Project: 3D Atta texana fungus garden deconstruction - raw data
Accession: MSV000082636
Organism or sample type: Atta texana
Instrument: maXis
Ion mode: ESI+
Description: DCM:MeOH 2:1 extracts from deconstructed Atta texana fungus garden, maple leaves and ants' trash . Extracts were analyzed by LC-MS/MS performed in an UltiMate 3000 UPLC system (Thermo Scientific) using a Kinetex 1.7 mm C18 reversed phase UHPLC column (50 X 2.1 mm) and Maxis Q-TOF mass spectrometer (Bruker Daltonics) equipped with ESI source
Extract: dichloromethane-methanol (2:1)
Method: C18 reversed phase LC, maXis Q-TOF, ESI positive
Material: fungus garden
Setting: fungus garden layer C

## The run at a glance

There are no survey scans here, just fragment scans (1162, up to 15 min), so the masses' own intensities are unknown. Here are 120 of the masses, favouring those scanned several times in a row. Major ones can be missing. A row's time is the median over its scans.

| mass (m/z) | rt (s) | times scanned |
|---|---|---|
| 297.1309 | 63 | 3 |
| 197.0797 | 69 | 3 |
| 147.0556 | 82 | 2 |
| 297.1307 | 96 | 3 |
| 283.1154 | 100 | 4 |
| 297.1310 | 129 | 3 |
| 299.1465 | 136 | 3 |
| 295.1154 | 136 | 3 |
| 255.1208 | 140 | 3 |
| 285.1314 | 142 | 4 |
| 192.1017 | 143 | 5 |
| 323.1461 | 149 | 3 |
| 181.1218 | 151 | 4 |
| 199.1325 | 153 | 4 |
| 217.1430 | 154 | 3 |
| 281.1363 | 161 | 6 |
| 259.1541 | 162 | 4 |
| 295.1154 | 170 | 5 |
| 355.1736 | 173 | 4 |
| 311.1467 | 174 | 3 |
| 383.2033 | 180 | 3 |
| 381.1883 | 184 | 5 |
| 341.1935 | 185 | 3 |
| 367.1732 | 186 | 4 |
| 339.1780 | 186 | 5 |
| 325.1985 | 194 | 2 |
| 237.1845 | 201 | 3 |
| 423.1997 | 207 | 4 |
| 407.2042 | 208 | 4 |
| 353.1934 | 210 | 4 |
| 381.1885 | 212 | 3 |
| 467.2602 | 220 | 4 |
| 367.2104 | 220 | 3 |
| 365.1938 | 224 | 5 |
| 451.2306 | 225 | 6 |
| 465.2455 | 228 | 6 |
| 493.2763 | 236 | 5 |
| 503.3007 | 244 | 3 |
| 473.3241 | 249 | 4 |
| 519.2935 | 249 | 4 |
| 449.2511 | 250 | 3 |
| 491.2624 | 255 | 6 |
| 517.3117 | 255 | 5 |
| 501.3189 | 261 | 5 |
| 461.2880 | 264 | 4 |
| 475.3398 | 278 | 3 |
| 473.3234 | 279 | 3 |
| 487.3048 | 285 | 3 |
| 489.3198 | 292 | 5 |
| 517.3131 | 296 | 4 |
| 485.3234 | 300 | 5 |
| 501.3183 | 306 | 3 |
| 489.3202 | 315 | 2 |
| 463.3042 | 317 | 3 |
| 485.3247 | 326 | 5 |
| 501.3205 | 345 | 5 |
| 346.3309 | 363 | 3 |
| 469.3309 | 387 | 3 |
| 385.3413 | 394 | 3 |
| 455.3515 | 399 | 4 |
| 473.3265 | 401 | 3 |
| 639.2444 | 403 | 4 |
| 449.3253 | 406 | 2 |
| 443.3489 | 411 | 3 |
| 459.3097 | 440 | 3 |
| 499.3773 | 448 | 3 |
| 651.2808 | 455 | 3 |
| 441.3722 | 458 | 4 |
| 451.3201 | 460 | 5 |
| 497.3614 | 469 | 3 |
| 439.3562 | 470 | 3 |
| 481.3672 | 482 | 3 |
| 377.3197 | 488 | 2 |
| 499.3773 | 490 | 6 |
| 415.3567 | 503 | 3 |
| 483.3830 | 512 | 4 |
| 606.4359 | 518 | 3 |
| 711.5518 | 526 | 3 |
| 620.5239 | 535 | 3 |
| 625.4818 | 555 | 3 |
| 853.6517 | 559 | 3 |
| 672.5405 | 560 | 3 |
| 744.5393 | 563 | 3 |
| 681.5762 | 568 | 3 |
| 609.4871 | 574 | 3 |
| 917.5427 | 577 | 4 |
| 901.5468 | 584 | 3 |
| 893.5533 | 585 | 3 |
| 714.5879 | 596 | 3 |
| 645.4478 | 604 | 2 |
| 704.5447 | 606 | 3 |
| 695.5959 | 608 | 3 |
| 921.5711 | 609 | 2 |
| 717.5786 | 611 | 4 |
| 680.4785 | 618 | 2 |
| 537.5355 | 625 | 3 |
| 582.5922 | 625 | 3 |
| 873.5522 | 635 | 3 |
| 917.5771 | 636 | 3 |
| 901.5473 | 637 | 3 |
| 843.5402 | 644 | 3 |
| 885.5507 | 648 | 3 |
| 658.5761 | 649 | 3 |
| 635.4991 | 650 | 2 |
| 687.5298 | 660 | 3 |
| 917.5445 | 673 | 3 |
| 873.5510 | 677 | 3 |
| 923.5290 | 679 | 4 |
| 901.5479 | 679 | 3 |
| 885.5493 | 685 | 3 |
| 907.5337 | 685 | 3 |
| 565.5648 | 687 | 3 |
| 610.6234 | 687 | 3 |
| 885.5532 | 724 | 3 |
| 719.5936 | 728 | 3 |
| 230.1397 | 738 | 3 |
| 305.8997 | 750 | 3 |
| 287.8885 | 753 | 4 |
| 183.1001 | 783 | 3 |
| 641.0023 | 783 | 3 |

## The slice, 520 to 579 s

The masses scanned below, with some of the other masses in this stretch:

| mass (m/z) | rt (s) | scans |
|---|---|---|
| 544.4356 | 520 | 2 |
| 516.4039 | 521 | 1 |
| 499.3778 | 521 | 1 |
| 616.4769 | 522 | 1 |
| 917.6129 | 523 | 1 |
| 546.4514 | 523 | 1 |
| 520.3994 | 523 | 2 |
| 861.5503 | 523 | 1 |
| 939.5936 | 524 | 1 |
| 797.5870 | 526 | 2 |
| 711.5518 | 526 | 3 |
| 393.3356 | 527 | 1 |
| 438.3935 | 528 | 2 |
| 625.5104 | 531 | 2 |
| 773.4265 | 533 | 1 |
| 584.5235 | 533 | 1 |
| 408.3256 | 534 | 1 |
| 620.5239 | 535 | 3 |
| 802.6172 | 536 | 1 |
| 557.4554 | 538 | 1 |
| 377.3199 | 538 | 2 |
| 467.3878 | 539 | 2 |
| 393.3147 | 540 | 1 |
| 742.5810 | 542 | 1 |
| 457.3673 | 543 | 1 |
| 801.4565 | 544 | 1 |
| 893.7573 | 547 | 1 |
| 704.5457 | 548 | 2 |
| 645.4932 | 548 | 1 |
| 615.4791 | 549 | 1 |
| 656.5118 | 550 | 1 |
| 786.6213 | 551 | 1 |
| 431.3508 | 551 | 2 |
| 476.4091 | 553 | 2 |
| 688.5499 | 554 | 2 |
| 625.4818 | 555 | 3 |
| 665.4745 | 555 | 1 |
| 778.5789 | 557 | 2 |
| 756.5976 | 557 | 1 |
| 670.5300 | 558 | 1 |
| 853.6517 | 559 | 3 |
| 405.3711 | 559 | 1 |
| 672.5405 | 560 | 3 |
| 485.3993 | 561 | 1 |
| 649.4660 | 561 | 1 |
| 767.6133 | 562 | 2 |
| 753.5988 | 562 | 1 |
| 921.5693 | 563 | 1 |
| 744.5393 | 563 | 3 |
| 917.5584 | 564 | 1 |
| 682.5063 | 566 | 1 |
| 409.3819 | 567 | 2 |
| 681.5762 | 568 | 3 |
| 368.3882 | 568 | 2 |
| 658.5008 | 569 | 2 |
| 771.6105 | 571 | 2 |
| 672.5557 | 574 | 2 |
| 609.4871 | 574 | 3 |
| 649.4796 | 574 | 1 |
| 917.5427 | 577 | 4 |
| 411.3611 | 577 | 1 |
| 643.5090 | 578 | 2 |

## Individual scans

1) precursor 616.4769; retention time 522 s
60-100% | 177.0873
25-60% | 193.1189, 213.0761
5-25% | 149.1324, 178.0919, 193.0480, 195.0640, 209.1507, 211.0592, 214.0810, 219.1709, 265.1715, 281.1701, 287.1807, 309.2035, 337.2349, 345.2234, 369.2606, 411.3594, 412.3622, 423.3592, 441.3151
Likely siloxane background ion. A better scan would help confirm this. Confidence 0.93.

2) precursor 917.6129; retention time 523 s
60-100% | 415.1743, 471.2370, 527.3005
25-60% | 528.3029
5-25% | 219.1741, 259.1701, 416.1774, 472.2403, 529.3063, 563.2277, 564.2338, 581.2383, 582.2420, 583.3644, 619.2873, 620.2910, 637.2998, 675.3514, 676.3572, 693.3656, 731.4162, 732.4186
[M+H]+ of C56H84O10; best candidate, uncertain: CC(C)(C)c1cc(CCC(=O)OCC(CO)(COC(=O)CCc2cc(C(C)(C)C)c(O)c(C(C)(C)C)c2)COC(=O)CCc2cc(C(C)(C)C)c(O)c(C(C)(C)C)c2)cc(C(C)(C)C)c1O. A better scan would help confirm this. Confidence 0.60.
Chance of each structure for C56H84O10 [M+H]+: CC(C)(C)c1cc(CCC(=O)OCC(CO)(COC(=O)CCc2cc(C(C)(C)C)c(O)c(C(C)(C)C)c2)COC(=O)CCc2cc(C(C)(C)C)c(O)c(C(C)(C)C)c2)cc(C(C)(C)C)c1O (0.60); something else (0.40)
Peak formulas, by exact mass: 731.4162 C44H59O9+ (loss of C12H26O); 693.3656 C40H53O10+; 675.3514 C40H51O9+; 637.2998 C36H45O10+; 619.2873 C36H43O9+; 583.3644 C35H51O7+; 581.2383 C32H37O10+; 563.2277 C32H35O9+; 527.3005 C31H43O7+; 471.2370 C27H35O7+; 415.1743 C23H27O7+; 259.1701 C17H23O2+; 219.1741 C15H23O+

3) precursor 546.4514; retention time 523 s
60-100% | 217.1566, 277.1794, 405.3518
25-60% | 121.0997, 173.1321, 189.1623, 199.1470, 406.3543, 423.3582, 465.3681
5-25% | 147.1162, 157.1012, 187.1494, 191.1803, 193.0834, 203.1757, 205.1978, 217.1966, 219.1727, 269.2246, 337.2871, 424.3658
Likely formula C34H56O4 ([M+NH4]+, ion C34H60NO4+).

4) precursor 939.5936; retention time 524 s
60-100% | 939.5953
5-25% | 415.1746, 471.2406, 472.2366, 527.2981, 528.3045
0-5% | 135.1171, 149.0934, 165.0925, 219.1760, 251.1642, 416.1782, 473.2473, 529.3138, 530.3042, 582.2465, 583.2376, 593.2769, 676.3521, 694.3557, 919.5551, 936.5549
Comes out with scan 2, and the two masses fit one molecule, C56H84O10, as [M+H]+ there and [M+Na]+ here. That would make the ion C56H84NaO10+.
Peak formulas, by exact mass: 939.5953 precursor; 593.2769 C34H41O9+; 582.2465 C32H38O10+•; 528.3045 C29H45NaO7+•; 473.2473 C34H33O2+; 415.1746 C23H27O7+; 251.1642 C15H23O3+; 149.0934 C8H14NaO+; 135.1171 C10H15+

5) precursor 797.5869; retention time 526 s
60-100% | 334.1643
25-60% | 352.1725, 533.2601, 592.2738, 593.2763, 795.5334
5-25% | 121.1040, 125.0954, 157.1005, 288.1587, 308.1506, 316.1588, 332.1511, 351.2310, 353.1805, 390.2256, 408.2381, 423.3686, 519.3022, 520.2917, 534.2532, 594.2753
Small ions: 157.1005 C12H13+.

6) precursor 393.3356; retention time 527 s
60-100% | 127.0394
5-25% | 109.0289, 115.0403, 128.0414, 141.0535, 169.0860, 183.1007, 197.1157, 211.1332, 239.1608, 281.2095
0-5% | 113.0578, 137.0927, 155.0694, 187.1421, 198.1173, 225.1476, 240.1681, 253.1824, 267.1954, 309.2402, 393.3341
Ion formula probably C25H45O3+. A better scan would help confirm this. Confidence 0.80.
Chance of each structure for C25H44O3 [M+H]+: CCC1C(O)C2C3CCC(C(C)CCO)C3(C)CCC2C2(C)CCC(O)CC12 (0.09); 3-(8-butylpentadecan-8-yloxy)benzene-1,2-diol, CCCCCCCC(CCCC)(CCCCCCC)Oc1cccc(O)c1O (0.04); 3-(6-pentyltetradecan-6-yloxy)benzene-1,2-diol, CCCCCCCCC(CCCCC)(CCCCC)Oc1cccc(O)c1O (0.04); 3-(7-hexyltridecan-7-yloxy)benzene-1,2-diol, CCCCCCC(CCCCCC)(CCCCCC)Oc1cccc(O)c1O (0.03); something else (0.80)
Peak formulas, by exact mass: 393.3341 precursor; 281.2095 C17H29O3+ (loss of C8H16); 267.1954 C16H27O3+ (loss of C9H18); 225.1476 C13H21O3+ (loss of C12H24); 211.1332 C12H19O3+ (loss of C13H26); 183.1007 C10H15O3+; 169.0860 C9H13O3+; 127.0394 C6H7O3+; 109.0289 C6H5O2+

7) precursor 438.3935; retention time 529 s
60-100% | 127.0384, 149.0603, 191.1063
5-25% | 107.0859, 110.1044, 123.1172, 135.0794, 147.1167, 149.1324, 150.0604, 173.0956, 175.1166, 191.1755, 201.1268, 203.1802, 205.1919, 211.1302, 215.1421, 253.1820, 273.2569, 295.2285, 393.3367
Ion formula probably C27H52NO3+. A better scan would help confirm this. Confidence 0.81.
Peak formulas, by exact mass: 393.3367 C25H45O3+ (loss of C2H7N); 215.1421 C15H19O+; 203.1802 C15H23+; 201.1268 C14H17O+; 191.1063 C12H15O2+; 173.0956 C12H13O+; 149.1324 C11H17+; 149.0603 C9H9O2+; 147.1167 C11H15+; 135.0794 C9H11O+; 127.0384 C6H7O3+; 123.1172 C9H15+; 107.0859 C8H11+

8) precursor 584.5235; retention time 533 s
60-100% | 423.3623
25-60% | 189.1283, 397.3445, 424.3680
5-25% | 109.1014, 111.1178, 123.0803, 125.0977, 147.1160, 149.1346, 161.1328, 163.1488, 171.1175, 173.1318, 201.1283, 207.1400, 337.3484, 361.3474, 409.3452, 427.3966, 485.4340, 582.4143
Ion formula probably C35H70NO5+. Much of the strong signal is not assigned to this ion.

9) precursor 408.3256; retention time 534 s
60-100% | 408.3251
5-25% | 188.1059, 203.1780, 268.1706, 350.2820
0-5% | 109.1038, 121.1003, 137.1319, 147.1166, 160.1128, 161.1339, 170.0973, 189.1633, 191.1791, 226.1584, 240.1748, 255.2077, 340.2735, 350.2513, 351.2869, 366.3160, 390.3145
Ion formula probably C28H42NO+.

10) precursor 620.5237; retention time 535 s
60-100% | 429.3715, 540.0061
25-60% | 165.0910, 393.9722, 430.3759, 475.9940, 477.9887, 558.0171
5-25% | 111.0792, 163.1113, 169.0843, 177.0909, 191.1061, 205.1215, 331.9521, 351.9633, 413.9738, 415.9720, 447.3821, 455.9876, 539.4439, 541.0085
Likely formula C38H66O5 ([M+NH4]+, ion C38H70NO5+). Much of the strong signal is not assigned to this ion.

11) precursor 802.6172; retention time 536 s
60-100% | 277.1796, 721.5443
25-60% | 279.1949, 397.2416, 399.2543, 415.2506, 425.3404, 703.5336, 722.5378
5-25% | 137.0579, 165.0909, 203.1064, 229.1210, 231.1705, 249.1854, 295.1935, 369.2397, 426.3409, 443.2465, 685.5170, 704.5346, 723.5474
Ion formula probably C48H84NO8+. Confidence 0.56.
Peak formulas, by exact mass: 722.5378 C45H72NO6+; 721.5443 C42H75NO8+•; 685.5170 C46H69O4+; 425.3404 C29H45O2+; 415.2506 C28H33NO2+•; 399.2543 C25H35O4+; 397.2416 C28H31NO+•; 295.1935 C20H25NO+•; 279.1949 C17H27O3+; 277.1796 C17H25O3+; 249.1854 C16H25O2+; 229.1210 C15H17O2+; 203.1064 C13H15O2+; 165.0909 C10H13O2+

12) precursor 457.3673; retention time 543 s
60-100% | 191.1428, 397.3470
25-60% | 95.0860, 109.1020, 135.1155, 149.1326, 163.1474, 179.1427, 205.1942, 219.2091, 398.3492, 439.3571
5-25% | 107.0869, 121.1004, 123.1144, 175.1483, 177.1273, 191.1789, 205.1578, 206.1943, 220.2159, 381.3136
Composition C30H49O3+; not identified further. Confidence 1.00.
Peak formulas, by exact mass: 439.3571 C30H47O2+ (loss of H2O); 397.3470 C28H45O+ (loss of C2H4O2); 381.3136 C27H41O+ (loss of C3H8O2); 205.1942 C15H25+; 205.1578 C14H21O+; 191.1789 C14H23+; 191.1428 C13H19O+; 179.1427 C12H19O+; 177.1273 C12H17O+; 175.1483 C13H19+; 163.1474 C12H19+; 149.1326 C11H17+; 109.1020 C8H13+; 95.0860 C7H11+

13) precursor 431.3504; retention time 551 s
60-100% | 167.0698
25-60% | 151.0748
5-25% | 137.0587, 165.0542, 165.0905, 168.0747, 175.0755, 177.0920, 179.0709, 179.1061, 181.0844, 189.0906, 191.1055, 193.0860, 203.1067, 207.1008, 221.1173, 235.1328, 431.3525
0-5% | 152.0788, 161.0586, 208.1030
Ion formula probably C28H47O3+. Confidence 0.72.
Peak formulas, by exact mass: 431.3525 precursor; 235.1328 C14H19O3+ (loss of C14H28); 221.1173 C13H17O3+; 207.1008 C12H15O3+; 203.1067 C13H15O2+; 193.0860 C11H13O3+; 191.1055 C12H15O2+; 189.0906 C12H13O2+; 179.1061 C11H15O2+; 179.0709 C10H11O3+; 175.0755 C11H11O2+; 167.0698 C9H11O3+; 165.0905 C10H13O2+; 165.0542 C9H9O3+; 161.0586 C10H9O2+; 151.0748 C9H11O2+; 137.0587 C8H9O2+

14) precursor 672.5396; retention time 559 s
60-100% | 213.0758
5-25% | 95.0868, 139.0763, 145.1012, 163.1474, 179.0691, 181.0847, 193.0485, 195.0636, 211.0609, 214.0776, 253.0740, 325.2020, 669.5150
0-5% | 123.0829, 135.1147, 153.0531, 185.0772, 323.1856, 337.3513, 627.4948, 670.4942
Small ions: 163.1474 C12H19+.

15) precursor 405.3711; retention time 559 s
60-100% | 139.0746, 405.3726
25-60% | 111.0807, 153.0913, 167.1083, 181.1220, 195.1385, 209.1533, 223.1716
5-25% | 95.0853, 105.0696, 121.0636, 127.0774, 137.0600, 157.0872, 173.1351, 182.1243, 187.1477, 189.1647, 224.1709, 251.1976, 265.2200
Ion formula probably C27H49O2+. A better scan would help confirm this. Confidence 0.77.
Peak formulas, by exact mass: 405.3726 precursor; 209.1533 C13H21O2+ (loss of C14H28); 195.1385 C12H19O2+; 187.1477 C14H19+; 181.1220 C11H17O2+; 153.0913 C9H13O2+; 139.0746 C8H11O2+; 137.0600 C8H9O2+; 111.0807 C7H11O+; 105.0696 C8H9+; 95.0853 C7H11+

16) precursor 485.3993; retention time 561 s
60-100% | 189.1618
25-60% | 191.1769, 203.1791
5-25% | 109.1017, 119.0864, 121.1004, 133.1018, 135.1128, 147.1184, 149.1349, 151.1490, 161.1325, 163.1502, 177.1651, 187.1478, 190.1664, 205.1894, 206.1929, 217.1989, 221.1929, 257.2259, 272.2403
Likely formula C32H52O3 ([M+H]+, ion C32H53O3+). Much of the strong signal is not assigned to this ion.

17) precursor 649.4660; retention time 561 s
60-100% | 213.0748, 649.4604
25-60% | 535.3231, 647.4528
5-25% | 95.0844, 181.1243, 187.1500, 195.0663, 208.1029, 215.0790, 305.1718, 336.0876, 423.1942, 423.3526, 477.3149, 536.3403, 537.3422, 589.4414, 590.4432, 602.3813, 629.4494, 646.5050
Unknown.

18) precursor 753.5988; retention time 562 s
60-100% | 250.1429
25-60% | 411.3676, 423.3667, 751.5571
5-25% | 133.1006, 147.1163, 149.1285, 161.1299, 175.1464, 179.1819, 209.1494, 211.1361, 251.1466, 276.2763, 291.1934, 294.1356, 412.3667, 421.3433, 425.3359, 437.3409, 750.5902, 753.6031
Ion formula probably C43H81N2O8+. A better scan would help confirm this.

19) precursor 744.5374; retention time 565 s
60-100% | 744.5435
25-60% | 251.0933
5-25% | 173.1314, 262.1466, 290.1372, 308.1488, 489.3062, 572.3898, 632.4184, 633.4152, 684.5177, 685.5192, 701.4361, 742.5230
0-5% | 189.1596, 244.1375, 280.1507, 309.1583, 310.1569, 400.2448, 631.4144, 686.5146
Precursor loses C2H4O2 to 684.5177. Small ions: 173.1314 C13H17+.

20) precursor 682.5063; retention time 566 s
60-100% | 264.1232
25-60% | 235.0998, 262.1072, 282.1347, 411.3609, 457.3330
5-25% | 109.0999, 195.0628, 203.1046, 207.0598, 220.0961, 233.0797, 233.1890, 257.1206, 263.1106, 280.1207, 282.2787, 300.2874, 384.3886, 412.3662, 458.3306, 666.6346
Ion formula probably C42H68NO6+. A better scan would help confirm this. Confidence 0.72.
Peak formulas, by exact mass: 457.3330 C29H45O4+; 411.3609 C29H47O+; 282.2787 C18H36NO+; 282.1347 C14H20NO5+; 264.1232 C14H18NO4+; 262.1072 C14H16NO4+; 257.1206 C19H15N+•; 235.0998 C16H13NO+•; 233.1890 C16H25O+; 233.0797 C13H13O4+; 220.0961 C12H14NO3+

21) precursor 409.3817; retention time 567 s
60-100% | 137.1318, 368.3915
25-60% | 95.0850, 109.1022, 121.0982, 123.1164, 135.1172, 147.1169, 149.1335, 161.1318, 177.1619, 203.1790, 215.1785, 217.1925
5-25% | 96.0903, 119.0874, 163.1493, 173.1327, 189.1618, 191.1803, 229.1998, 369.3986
Composition C30H49+; not identified further.

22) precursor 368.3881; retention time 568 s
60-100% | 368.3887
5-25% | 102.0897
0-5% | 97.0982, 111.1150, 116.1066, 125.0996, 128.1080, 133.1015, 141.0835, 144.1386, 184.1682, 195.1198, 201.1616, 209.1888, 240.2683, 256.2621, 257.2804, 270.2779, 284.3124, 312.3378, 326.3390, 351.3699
Ion formula probably C24H50NO+.

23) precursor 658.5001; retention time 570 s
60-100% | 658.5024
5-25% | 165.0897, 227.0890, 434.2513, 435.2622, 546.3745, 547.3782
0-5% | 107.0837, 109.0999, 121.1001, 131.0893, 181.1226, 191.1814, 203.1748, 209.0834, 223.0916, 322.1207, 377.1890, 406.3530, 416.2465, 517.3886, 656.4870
No confident match or formula.

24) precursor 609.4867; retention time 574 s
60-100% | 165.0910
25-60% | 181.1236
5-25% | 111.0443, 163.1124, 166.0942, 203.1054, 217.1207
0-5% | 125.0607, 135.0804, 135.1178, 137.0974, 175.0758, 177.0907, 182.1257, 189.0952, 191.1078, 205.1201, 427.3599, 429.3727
Ion formula probably C40H65O4+. A better scan would help confirm this. Confidence 0.81.
Peak formulas, by exact mass: 165.0910 C10H13O2+; 163.1124 C11H15O+; 111.0443 C6H7O2+

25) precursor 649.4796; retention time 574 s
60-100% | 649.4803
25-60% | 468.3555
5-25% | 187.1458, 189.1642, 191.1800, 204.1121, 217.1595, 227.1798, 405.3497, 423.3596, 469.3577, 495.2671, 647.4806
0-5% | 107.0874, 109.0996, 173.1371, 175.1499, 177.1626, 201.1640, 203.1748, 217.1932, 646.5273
No confident match or formula.

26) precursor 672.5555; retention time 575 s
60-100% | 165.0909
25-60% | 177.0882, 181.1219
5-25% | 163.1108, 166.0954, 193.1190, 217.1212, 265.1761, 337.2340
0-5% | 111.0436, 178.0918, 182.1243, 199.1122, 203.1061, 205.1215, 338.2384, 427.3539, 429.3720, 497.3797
Ion formula probably C42H74NO5+. A better scan would help confirm this. Confidence 0.79.
Peak formulas, by exact mass: 429.3720 C29H49O2+; 217.1212 C14H17O2+; 203.1061 C13H15O2+; 181.1219 C11H17O2+; 165.0909 C10H13O2+; 163.1108 C11H15O+

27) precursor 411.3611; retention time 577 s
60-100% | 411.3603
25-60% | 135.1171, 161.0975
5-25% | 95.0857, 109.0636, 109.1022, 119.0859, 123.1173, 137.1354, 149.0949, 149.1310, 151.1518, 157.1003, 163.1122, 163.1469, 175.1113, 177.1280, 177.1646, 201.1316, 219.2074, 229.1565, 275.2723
Composition C29H47O+; not identified further. A better scan would help confirm this.

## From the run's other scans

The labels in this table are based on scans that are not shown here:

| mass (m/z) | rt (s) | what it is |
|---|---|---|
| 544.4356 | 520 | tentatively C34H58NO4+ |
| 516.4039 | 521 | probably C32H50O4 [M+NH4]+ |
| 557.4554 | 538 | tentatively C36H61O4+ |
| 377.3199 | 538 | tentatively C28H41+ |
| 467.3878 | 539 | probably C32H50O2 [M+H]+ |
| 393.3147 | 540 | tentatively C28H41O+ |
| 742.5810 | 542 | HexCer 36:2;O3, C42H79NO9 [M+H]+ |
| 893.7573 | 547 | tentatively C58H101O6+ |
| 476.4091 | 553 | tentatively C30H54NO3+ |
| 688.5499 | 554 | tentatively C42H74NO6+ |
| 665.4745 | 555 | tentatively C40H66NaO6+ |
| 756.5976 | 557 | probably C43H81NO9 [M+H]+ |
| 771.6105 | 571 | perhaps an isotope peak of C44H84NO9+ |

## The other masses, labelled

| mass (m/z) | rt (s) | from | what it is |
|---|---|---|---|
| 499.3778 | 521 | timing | probably [M+H]+ of the molecule that gives 516.4039 (C32H50O4) |
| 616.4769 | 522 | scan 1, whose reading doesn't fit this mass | unknown |
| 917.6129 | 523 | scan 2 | tentatively CC(C)(C)c1cc(CCC(=O)OCC(CO)(COC(=O)CCc2cc(C(C)(C)C)c(O)c(C(C)(C)C)c2)COC(=O)CCc2cc(C(C)(C)C)c(O)c(C(C)(C)C)c2)cc(C(C)(C)C)c1O, C56H84O10 [M+H]+, usually a lab contaminant |
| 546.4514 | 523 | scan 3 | probably C34H56O4 [M+NH4]+ |
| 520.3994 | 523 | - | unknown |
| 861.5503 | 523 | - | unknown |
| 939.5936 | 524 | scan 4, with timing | probably [M+Na]+ of the molecule that gives 917.6129 (C56H84O10), usually a lab contaminant |
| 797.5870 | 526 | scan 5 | unknown |
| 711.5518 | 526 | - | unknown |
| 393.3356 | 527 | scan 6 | tentatively C25H45O3+ |
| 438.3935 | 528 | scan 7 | tentatively C27H52NO3+ |
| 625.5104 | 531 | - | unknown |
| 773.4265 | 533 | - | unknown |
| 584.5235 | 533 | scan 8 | tentatively C35H70NO5+ (the spectrum may be mixed) |
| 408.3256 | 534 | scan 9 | tentatively C28H42NO+ |
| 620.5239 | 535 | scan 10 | probably C38H66O5 [M+NH4]+ (the spectrum may be mixed) |
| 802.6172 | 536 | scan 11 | tentatively C48H84NO8+ |
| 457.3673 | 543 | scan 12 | C30H49O3+ |
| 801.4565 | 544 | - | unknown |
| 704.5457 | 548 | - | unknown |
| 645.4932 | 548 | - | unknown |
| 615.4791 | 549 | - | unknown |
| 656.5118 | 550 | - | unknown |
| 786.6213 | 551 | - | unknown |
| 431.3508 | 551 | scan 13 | tentatively C28H47O3+ |
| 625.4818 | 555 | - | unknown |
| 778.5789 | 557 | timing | probably [M+Na]+ of the molecule that gives 756.5976 (C43H81NO9) |
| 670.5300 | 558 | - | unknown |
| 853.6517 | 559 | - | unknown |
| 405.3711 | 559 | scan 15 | tentatively C27H49O2+ |
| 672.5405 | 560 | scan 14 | unknown |
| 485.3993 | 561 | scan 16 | probably C32H52O3 [M+H]+ (the spectrum may be mixed) |
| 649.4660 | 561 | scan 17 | unknown |
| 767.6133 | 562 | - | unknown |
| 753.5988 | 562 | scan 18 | tentatively C43H81N2O8+ |
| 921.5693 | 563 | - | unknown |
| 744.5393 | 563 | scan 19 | unknown |
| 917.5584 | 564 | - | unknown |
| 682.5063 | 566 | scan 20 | tentatively C42H68NO6+ |
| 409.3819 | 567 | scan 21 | probably C30H49+ |
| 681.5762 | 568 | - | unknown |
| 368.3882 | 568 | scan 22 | tentatively C24H50NO+ |
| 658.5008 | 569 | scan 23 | unknown |
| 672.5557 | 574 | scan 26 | tentatively C42H74NO5+ |
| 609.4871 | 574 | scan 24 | tentatively C40H65O4+ |
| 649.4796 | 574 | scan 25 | unknown |
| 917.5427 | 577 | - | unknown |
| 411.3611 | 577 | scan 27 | probably C29H47O+ |
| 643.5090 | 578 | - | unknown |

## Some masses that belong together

- At 521 s, 2 masses probably come from one molecule, C32H50O4: 516.4039 [M+NH4]+ and 499.3778 [M+H]+.
- At 523 s, 2 masses probably come from one molecule, tentatively CC(C)(C)c1cc(CCC(=O)OCC(CO)(COC(=O)CCc2cc(C(C)(C)C)c(O)c(C(C)(C)C)c2)COC(=O)CCc2cc(C(C)(C)C)c(O)c(C(C)(C)C)c2)cc(C(C)(C)C)c1O (C56H84O10), usually a lab contaminant: 917.6129 [M+H]+ and 939.5936 [M+Na]+.
- At 557 s, 2 masses probably come from one molecule, C43H81NO9: 756.5976 [M+H]+ and 778.5789 [M+Na]+.